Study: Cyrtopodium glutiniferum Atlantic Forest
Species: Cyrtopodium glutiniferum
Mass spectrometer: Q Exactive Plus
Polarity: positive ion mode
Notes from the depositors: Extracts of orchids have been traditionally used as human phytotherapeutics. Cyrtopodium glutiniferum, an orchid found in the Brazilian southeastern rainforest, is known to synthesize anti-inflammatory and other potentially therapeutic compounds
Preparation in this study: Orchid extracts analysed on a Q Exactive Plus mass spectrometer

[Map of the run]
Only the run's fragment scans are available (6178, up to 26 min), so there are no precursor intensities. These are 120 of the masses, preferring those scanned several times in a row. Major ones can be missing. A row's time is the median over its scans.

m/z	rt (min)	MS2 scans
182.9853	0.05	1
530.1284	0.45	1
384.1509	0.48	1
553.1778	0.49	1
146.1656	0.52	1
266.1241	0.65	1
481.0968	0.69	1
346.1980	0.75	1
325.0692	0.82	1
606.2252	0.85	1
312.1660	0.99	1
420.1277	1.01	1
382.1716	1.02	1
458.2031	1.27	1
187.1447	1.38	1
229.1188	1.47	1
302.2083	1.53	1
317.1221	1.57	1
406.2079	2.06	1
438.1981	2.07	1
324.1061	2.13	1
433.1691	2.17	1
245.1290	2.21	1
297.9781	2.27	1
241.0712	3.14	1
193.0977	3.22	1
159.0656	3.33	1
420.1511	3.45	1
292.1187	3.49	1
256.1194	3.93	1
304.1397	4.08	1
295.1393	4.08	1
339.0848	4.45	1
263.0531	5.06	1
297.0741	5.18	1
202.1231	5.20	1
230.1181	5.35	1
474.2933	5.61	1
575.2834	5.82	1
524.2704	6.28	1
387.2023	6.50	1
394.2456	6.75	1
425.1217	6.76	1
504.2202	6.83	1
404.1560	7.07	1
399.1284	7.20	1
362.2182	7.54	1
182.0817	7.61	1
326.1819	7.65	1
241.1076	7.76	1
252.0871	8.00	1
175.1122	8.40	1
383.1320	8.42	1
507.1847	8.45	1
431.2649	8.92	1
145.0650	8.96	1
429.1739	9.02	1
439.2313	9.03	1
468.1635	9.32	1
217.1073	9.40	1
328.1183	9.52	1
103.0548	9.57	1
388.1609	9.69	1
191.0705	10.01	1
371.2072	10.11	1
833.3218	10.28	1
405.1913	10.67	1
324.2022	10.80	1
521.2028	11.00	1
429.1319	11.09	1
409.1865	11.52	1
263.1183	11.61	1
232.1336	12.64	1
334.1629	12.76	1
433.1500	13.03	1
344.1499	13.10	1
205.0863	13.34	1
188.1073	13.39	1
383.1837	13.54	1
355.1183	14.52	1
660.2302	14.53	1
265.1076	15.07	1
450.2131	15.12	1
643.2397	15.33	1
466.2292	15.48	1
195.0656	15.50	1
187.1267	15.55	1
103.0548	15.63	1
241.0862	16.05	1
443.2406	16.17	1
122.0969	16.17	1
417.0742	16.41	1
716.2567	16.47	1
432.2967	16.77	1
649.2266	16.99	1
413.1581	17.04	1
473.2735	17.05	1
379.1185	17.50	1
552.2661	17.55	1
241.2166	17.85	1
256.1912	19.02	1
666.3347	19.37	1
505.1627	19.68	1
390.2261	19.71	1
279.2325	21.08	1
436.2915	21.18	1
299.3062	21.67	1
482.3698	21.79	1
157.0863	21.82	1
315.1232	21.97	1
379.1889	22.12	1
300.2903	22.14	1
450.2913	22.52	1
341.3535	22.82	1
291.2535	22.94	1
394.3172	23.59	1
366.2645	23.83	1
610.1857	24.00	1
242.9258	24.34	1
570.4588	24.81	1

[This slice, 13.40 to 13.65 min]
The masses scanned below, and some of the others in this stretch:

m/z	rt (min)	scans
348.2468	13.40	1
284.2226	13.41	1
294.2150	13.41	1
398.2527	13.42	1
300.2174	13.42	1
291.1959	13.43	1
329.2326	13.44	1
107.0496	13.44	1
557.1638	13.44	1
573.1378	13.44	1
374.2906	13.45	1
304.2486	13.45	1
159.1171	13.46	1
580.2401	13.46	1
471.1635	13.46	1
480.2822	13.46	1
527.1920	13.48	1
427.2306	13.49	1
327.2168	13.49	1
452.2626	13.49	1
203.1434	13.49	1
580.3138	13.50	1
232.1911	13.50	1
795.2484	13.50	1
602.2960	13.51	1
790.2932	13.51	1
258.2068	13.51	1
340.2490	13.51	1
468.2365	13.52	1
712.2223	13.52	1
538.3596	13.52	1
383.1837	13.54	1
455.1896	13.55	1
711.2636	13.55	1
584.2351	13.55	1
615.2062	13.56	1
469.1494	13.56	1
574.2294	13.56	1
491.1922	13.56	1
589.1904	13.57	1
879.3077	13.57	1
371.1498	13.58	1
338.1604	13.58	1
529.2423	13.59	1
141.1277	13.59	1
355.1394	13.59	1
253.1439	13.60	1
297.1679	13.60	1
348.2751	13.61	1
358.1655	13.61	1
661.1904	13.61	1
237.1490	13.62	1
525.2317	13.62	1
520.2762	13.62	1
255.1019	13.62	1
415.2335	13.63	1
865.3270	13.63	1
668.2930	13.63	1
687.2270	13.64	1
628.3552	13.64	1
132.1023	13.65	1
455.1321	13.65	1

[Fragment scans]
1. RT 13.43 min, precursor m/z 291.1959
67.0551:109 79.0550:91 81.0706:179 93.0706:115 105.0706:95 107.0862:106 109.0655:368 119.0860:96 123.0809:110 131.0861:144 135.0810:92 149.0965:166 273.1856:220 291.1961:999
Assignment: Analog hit: FA 18:3;O2 | [M+H-H2O]+ | delta -2.0157 | -H2. Ion formula C18H27O3+. The link is tentative.
Peak assignments: 67.0551 C5H7+; 79.0550 C6H7+; 81.0706 C6H9+; 93.0706 C7H9+ (C11H18O3 lost); 105.0706 C8H9+ (C10H18O3 lost); 107.0862 C8H11+ (C10H16O3 lost); 109.0655 C7H9O+ (C11H18O2 lost); 119.0860 C9H11+ (C9H16O3 lost); 123.0809 C8H11O+ (C10H16O2 lost); 131.0861 C10H11+ (C8H16O3 lost); 135.0810 C9H11O+ (C9H16O2 lost); 149.0965 C10H13O+ (C8H14O2 lost); 273.1856 C18H25O2+ (H2O lost); 291.1961 C18H27O3+ precursor

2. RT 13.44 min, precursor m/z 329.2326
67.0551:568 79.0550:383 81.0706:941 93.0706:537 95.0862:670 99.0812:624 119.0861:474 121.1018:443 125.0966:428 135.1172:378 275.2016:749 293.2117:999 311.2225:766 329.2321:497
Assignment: Ion formula C18H33O5+; adduct and structure open. Confidence 1.00. Likely class: Fatty Acyls.
Peak assignments: 67.0551 C5H7+; 79.0550 C6H7+; 81.0706 C6H9+; 93.0706 C7H9+; 95.0862 C7H11+; 99.0812 C6H11O+; 119.0861 C9H11+; 121.1018 C9H13+; 125.0966 C8H13O+; 135.1172 C10H15+ (C8H18O5 lost); 275.2016 C18H27O2+ (3 H2O lost); 311.2225 C18H31O4+ (H2O lost); 329.2321 C18H33O5+ precursor

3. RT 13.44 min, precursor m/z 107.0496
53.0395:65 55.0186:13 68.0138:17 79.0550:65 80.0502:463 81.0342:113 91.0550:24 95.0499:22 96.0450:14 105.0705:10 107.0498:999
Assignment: Ion formula C7H7O+; adduct and structure open.

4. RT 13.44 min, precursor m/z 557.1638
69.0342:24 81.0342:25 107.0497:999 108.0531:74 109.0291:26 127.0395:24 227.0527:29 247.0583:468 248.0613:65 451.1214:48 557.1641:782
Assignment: [M+Na]+ of C26H30O12; a weak lead is CC(=O)OCC1OC(Oc2ccc(COC(=O)C(O)(CC(=O)O)Cc3ccccc3)cc2)C(O)C(O)C1O or something close to it. Confidence 0.52.
Peak assignments: 107.0497 C7H7O+; 247.0583 C11H12NaO5+; 557.1641 C26H30NaO12+ precursor

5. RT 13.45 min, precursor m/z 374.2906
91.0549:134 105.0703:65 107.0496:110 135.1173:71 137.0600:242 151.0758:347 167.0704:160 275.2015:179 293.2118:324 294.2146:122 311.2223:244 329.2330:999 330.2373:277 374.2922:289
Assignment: Tentative composition C20H40NO5+. The call may need more than this one scan.

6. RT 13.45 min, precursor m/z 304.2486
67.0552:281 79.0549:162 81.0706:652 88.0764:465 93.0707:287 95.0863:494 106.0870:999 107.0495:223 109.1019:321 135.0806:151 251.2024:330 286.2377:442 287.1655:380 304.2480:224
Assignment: Ion formula C16H34NO4+; adduct and structure open. Confidence 0.99.
Peak assignments: 67.0552 C5H7+; 79.0549 C6H7+; 81.0706 C6H9+; 88.0764 C4H10NO+; 93.0707 C7H9+; 95.0863 C7H11+; 106.0870 C4H12NO2+ (C12H22O2 lost); 107.0495 C7H7O+; 109.1019 C8H13+; 135.0806 C9H11O+; 251.2024 C16H27O2+ (2 H2O + NH3 lost); 304.2480 C16H34NO4+ precursor

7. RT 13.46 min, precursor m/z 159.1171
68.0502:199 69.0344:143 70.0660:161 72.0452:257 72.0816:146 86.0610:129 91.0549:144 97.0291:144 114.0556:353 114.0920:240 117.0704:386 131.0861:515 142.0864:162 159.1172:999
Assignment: Neutral losses: C2H4 to 131.0861, C3H6 to 117.0704, C5H8 to 91.0549. Small ions: 131.0861 C10H11+, 117.0704 C9H9+, 91.0549 C7H7+. Commonly read as 91.0549 (benzyl or tropylium), though other structures fit.

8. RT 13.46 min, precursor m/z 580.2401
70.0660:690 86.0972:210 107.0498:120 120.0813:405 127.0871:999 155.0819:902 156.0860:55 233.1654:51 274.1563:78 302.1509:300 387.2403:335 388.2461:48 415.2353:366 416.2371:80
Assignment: Small ions: 155.0819 C7H11N2O2+, 127.0871 C6H11N2O+, 120.0813 C8H10N+, 107.0498 C7H7O+, 86.0972 C5H12N+, 70.0660 C4H8N+. Commonly read as 120.0813 (phenylalanine immonium), 86.0972 (leucine or isoleucine immonium), 70.0660 (proline immonium), though other structures fit.

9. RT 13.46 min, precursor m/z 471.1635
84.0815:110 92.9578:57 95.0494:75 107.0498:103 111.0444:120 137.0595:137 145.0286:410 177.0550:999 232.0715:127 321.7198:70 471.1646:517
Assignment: Small ions: 111.0444 C6H7O2+, 107.0498 C7H7O+, 95.0494 C6H7O+, 84.0815 C5H10N+.

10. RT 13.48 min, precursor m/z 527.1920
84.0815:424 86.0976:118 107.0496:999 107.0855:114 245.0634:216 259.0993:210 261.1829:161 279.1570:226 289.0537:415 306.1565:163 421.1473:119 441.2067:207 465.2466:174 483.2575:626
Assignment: Small ions: 107.0496 C7H7O+, 84.0815 C5H10N+. Commonly read as 84.0815 (lysine or pipecolate immonium), though other structures fit.

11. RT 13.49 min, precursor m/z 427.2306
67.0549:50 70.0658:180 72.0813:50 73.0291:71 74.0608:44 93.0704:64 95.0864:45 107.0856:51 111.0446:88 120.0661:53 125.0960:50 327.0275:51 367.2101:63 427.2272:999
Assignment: Neutral losses: C2H4O2 to 367.2101. Small ions: 120.0661 C4H10NO3+, 111.0446 C6H7O2+, 95.0864 C7H11+, 93.0704 C7H9+, 74.0608 C3H8NO+, 73.0291 C3H5O2+, 72.0813 C4H10N+, 70.0658 C4H8N+, 67.0549 C5H7+. Commonly read as 70.0658 (proline immonium), though other structures fit.

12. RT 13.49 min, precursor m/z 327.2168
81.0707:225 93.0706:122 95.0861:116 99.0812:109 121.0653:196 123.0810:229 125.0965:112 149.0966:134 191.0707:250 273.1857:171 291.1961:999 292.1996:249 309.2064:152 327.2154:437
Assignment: Ion formula C18H31O5+; adduct and structure open. Confidence 0.99.
Peak assignments: 81.0707 C6H9+; 93.0706 C7H9+; 95.0861 C7H11+; 99.0812 C6H11O+; 121.0653 C8H9O+; 123.0810 C8H11O+; 125.0965 C8H13O+; 149.0966 C10H13O+ (C8H18O4 lost); 273.1857 C18H25O2+ (3 H2O lost); 291.1961 C18H27O3+ (2 H2O lost); 327.2154 C18H31O5+ precursor

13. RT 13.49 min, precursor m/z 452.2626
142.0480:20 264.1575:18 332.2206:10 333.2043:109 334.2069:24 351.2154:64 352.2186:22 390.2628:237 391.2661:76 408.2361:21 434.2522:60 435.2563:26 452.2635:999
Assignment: Ion C22H39NNaO7+, likely [M+Na]+ of C22H39NO7; structure open. Confidence 0.99.
Peak assignments: 142.0480 C4H9NNaO3+; 264.1575 C13H23NNaO3+ (C9H16O4 lost); 332.2206 C18H31NNaO3+ (C4H8O4 lost); 351.2154 C18H32NaO5+ (C4H7NO2 lost); 390.2628 C21H37NNaO4+ (CH2O3 lost); 452.2635 C22H39NNaO7+ precursor

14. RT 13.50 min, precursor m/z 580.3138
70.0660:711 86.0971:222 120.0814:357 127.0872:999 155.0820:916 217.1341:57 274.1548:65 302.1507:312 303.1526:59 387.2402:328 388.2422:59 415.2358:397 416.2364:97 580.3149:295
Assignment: Ion C31H42N5O6+, likely [M+H]+ of C31H41N5O6; structure open. Confidence 0.99. Likely class: Polypeptides.
Peak assignments: 70.0660 C4H8N+; 86.0971 C5H12N+; 120.0814 C8H10N+; 127.0872 C6H11N2O+; 155.0820 C7H11N2O2+; 217.1341 C13H17N2O+; 302.1507 C16H20N3O3+; 387.2402 C21H31N4O3+ (C10H11NO3 lost); 415.2358 C22H31N4O4+ (C9H11NO2 lost); 580.3149 C31H42N5O6+ precursor
Candidates for C31H41N5O6 [M+H]+, with the chance of each: 12% CCC(C)C(NC(=O)C(Cc1ccccc1)NC(=O)C1CCCN1C(=O)CN)C(=O)NC(Cc1ccccc1)C(=O)O (in silico); 88% other

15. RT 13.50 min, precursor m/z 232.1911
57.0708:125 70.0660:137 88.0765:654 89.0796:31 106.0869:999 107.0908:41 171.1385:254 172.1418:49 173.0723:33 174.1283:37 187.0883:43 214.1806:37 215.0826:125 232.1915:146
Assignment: Likely N,N-bis(2-hydroxyethyl)octanamide, CCCCCCCC(=O)N(CCO)CCO (C12H25NO3, [M+H]+). Confidence 0.76. Likely class: Fatty Acyls.
Peak assignments: 57.0708 C4H9+ (C8H17NO3 lost); 70.0660 C4H8N+ (C8H18O3 lost); 88.0765 C4H10NO+ (C8H16O2 lost); 106.0869 C4H12NO2+ (C8H14O lost); 171.1385 C10H19O2+ (C2H7NO lost); 232.1915 C12H26NO3+ precursor
Candidates for C12H25NO3 [M+H]+, with the chance of each: 76% N,N-bis(2-hydroxyethyl)octanamide, CCCCCCCC(=O)N(CCO)CCO; 24% other

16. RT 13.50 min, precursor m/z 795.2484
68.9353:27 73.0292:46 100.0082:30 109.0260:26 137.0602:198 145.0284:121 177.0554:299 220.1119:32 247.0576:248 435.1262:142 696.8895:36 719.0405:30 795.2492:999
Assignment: Ion C38H44NaO17+, likely [M+Na]+ of C38H44O17; structure open. Confidence 0.91.
Peak assignments: 73.0292 C3H5O2+; 109.0260 C4H6NaO2+; 137.0602 C8H9O2+; 145.0284 C9H5O2+; 177.0554 C10H9O3+; 435.1262 C28H19O5+; 795.2492 C38H44NaO17+ precursor

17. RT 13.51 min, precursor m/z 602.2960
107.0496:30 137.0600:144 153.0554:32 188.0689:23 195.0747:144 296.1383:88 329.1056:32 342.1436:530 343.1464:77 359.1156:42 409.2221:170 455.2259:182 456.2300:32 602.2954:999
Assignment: Comes out with scan 14, and together they fit one molecule, C31H41N5O6, as [M+H]+ there and [M+Na]+ here. So this ion is probably C31H41N5NaO6+.
Peak assignments: 107.0496 C7H7O+; 137.0600 C8H9O2+; 153.0554 C8H9O3+; 188.0689 C9H11NNaO2+; 195.0747 C7H12N2NaO3+; 296.1383 C15H19N3NaO2+; 329.1056 C19H13N4O2+; 359.1156 C20H15N4O3+; 409.2221 C21H30N4NaO3+ (C10H11NO3 lost); 602.2954 C31H41N5NaO6+ precursor

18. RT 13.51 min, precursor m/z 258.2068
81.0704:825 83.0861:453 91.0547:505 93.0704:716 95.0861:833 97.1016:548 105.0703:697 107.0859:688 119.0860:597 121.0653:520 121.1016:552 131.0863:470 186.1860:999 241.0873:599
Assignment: Ion formula C14H28NO3+; adduct and structure open. Confidence 0.99.
Peak assignments: 81.0704 C6H9+ (C8H19NO3 lost); 83.0861 C6H11+ (C8H17NO3 lost); 91.0547 C7H7+; 93.0704 C7H9+; 95.0861 C7H11+ (C7H17NO3 lost); 97.1016 C7H13+ (C7H15NO3 lost); 105.0703 C8H9+; 107.0859 C8H11+; 119.0860 C9H11+; 121.0653 C8H9O+; 121.1016 C9H13+; 131.0863 C10H11+; 186.1860 C11H24NO+ (C3H4O2 lost)

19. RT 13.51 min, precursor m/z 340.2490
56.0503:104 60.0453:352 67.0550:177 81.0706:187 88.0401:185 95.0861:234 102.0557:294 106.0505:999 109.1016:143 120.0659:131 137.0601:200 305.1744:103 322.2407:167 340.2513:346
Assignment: Ion C19H34NO4+, likely [M+H]+ of C19H33NO4; structure open. Confidence 0.95. Likely class: Carboxylic acids and derivatives.
Peak assignments: 56.0503 C3H6N+; 60.0453 C2H6NO+; 67.0550 C5H7+; 81.0706 C6H9+; 88.0401 C3H6NO2+; 95.0861 C7H11+; 102.0557 C4H8NO2+; 106.0505 C3H8NO3+; 109.1016 C8H13+; 120.0659 C4H10NO3+; 137.0601 C8H9O2+; 340.2513 C19H34NO4+ precursor

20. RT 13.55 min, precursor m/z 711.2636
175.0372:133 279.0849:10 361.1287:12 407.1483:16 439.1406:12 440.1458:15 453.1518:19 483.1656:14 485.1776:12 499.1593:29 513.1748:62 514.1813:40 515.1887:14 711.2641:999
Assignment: Ion C35H44NaO14+, likely [M+Na]+ of C35H44O14; structure open. Confidence 0.98.
Peak assignments: 175.0372 C8H8NaO3+; 279.0849 C12H16NaO6+; 361.1287 C17H22NaO7+; 407.1483 C22H24NaO6+; 439.1406 C24H23O8+; 440.1458 C22H25NaO8+•; 483.1656 C24H28NaO9+; 499.1593 C24H28NaO10+; 513.1748 C25H30NaO10+ (C10H14O4 lost); 711.2641 C35H44NaO14+ precursor

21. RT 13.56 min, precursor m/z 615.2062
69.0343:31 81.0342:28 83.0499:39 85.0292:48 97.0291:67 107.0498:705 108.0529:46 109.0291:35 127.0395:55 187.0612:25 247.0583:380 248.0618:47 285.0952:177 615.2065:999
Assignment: Ion C29H36NaO13+, likely [M+Na]+ of C29H36O13; structure open. Confidence 0.96.
Peak assignments: 69.0343 C4H5O+; 83.0499 C5H7O+; 85.0292 C4H5O2+; 97.0291 C5H5O2+; 107.0498 C7H7O+; 109.0291 C6H5O2+; 127.0395 C6H7O3+; 247.0583 C11H12NaO5+; 285.0952 C11H18NaO7+; 615.2065 C29H36NaO13+ precursor

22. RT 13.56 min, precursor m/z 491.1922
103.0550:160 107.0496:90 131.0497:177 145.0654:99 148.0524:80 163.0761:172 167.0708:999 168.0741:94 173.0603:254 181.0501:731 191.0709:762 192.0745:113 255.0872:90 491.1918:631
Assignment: Ion formula C25H31O10+; adduct and structure open. Confidence 0.96.
Peak assignments: 103.0550 C8H7+; 107.0496 C7H7O+; 131.0497 C9H7O+; 145.0654 C10H9O+; 163.0761 C10H11O2+; 167.0708 C9H11O3+; 173.0603 C11H9O2+; 181.0501 C9H9O4+; 191.0709 C11H11O3+; 255.0872 C12H15O6+; 491.1918 C25H31O10+ precursor

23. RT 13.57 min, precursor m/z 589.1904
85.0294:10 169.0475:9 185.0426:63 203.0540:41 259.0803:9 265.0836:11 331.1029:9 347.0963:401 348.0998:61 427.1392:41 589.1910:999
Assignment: Ion C27H34NaO13+, likely [M+Na]+ of C27H34O13; structure open. Confidence 1.00.
Peak assignments: 185.0426 C6H10NaO5+; 203.0540 C6H12NaO6+; 347.0963 C12H20NaO10+; 427.1392 C21H24NaO8+ (C6H10O5 lost); 589.1910 C27H34NaO13+ precursor

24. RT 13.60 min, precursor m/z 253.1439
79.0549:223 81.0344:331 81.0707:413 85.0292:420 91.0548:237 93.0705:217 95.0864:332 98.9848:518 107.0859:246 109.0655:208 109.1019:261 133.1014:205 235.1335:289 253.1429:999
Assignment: Neutral losses: H2O to 235.1335, C6H10O4 to 107.0859. Small ions: 133.1014 C10H13+, 109.1019 C8H13+, 109.0655 C7H9O+, 107.0859 C8H11+, 95.0864 C7H11+, 93.0705 C7H9+, 91.0548 C7H7+, 85.0292 C4H5O2+, 81.0707 C6H9+, 81.0344 C5H5O+, 79.0549 C6H7+. Commonly read as 91.0548 (benzyl or tropylium), though other structures fit.

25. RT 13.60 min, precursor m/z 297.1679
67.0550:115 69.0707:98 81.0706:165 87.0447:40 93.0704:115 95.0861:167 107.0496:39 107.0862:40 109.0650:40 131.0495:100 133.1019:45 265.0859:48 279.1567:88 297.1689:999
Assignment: Tentative composition C14H26NaO5+. The call may need more than this one scan. Confidence 0.73.
Peak assignments: 67.0550 C5H7+; 69.0707 C5H9+; 81.0706 C6H9+; 87.0447 C4H7O2+; 93.0704 C7H9+; 95.0861 C7H11+; 107.0496 C7H7O+; 107.0862 C8H11+; 109.0650 C7H9O+; 131.0495 C9H7O+; 133.1019 C10H13+; 297.1689 C14H26NaO5+ precursor

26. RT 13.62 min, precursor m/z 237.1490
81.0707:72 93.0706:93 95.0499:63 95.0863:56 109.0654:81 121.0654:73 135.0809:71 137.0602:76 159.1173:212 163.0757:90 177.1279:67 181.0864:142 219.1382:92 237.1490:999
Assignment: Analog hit: 5-(6-Methyl-6-hydroxyheptyl)furan-2(5H)-one | CC(C)(O)CCCCCC1C=CC(=O)O1 | [M+H-H2O]+ | delta +42.0106 | +C2H2O. Ion formula C14H21O3+. The formula is firmer than the structure.
Peak assignments: 81.0707 C6H9+ (C8H12O3 lost); 93.0706 C7H9+ (C7H12O3 lost); 95.0499 C6H7O+ (C8H14O2 lost); 95.0863 C7H11+ (C7H10O3 lost); 109.0654 C7H9O+ (C7H12O2 lost); 121.0654 C8H9O+ (C6H12O2 lost); 135.0809 C9H11O+ (C5H10O2 lost); 137.0602 C8H9O2+ (C6H12O lost); 159.1173 C12H15+ (C2H6O3 lost); 163.0757 C10H11O2+ (C4H10O lost); 177.1279 C12H17O+ (C2H4O2 lost); 181.0864 C10H13O3+ (C4H8 lost); 219.1382 C14H19O2+ (H2O lost); 237.1490 C14H21O3+ precursor

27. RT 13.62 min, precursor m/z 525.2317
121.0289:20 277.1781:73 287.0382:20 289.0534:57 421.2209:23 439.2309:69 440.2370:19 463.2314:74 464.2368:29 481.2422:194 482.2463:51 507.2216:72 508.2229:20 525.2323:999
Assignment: Ion C24H38NaO11+, likely [M+Na]+ of C24H38O11; structure open. Confidence 0.98. Likely class: Prenol lipids.
Peak assignments: 121.0289 C7H5O2+; 277.1781 C15H26NaO3+; 287.0382 C9H12NaO9+; 421.2209 C21H34NaO7+ (C3H4O4 lost); 463.2314 C23H36NaO8+ (CH2O3 lost); 481.2422 C23H38NaO9+ (CO2 lost); 507.2216 C24H36NaO10+ (H2O lost); 525.2323 C24H38NaO11+ precursor

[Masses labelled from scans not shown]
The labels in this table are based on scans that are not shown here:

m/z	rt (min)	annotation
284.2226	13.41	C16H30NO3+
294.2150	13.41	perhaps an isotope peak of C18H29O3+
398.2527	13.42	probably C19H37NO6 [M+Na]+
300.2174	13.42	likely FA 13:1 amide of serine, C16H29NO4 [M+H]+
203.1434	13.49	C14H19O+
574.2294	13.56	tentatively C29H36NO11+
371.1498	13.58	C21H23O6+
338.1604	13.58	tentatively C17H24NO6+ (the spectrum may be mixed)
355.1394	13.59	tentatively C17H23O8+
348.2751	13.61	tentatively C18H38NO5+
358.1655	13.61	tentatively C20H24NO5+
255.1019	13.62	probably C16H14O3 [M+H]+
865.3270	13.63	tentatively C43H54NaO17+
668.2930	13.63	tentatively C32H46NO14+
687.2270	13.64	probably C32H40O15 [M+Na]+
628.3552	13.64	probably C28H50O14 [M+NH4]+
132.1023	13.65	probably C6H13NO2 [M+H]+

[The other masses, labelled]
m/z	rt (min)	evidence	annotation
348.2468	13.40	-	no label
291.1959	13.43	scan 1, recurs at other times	C18H27O3+ (perhaps background, or a peak's tail)
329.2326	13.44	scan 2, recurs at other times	C18H33O5+ (perhaps background, or a peak's tail)
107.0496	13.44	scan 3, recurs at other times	probably C7H7O+ (perhaps background, or a peak's tail)
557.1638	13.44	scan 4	tentatively CC(=O)OCC1OC(Oc2ccc(COC(=O)C(O)(CC(=O)O)Cc3ccccc3)cc2)C(O)C(O)C1O or an isomer, C26H30O12 [M+Na]+
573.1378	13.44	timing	probably [M+K]+ of the molecule that gives 557.1638 (C26H30O12)
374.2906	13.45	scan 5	tentatively C20H40NO5+
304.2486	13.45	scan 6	C16H34NO4+
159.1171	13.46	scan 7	no label
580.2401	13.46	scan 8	no label
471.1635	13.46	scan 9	no label
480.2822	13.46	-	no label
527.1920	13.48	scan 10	no label
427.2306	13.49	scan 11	no label
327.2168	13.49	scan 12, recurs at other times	C18H31O5+ (perhaps background, or a peak's tail)
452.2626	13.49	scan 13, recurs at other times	probably C22H39NO7 [M+Na]+ (perhaps background, or a peak's tail)
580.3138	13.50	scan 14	probably C31H41N5O6 [M+H]+
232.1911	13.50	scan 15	likely N,N-bis(2-hydroxyethyl)octanamide, C12H25NO3 [M+H]+, usually a lab contaminant
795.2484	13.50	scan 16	probably C38H44O17 [M+Na]+
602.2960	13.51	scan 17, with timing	probably [M+Na]+ of the molecule that gives 580.3138 (C31H41N5O6)
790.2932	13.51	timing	probably [M+NH4]+ of the molecule that gives 795.2484 (C38H44O17)
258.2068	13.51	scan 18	C14H28NO3+
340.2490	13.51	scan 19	probably C19H33NO4 [M+H]+
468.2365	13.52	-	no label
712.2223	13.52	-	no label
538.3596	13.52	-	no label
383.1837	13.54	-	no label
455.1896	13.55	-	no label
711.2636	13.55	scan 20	probably C35H44O14 [M+Na]+
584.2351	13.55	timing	probably [M+NH4]+ of the molecule that gives 589.1904 (C27H34O13)
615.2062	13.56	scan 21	probably C29H36O13 [M+Na]+
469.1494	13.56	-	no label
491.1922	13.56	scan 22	C25H31O10+
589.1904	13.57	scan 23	probably C27H34O13 [M+Na]+
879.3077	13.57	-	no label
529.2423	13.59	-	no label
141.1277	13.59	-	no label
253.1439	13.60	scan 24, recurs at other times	no label (perhaps background, or a peak's tail)
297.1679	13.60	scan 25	tentatively C14H26NaO5+
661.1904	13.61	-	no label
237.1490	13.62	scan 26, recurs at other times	C14H21O3+ (perhaps background, or a peak's tail)
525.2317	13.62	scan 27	probably C24H38O11 [M+Na]+
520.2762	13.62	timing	probably [M+NH4]+ of the molecule that gives 525.2317 (C24H38O11)
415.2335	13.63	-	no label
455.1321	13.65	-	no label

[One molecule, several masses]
- At 13.44 min, 2 masses probably come from one molecule, tentatively CC(=O)OCC1OC(Oc2ccc(COC(=O)C(O)(CC(=O)O)Cc3ccccc3)cc2)C(O)C(O)C1O or an isomer (C26H30O12): 557.1638 [M+Na]+ and 573.1378 [M+K]+.
- At 13.50 min, 2 masses probably come from one molecule, C31H41N5O6: 580.3138 [M+H]+ and 602.2960 [M+Na]+.
- At 13.50 min, 2 masses probably come from one molecule, C38H44O17: 795.2484 [M+Na]+ and 790.2932 [M+NH4]+.
- At 13.57 min, 2 masses probably come from one molecule, C27H34O13: 589.1904 [M+Na]+ and 584.2351 [M+NH4]+.
- At 13.62 min, 2 masses probably come from one molecule, C24H38O11: 525.2317 [M+Na]+ and 520.2762 [M+NH4]+.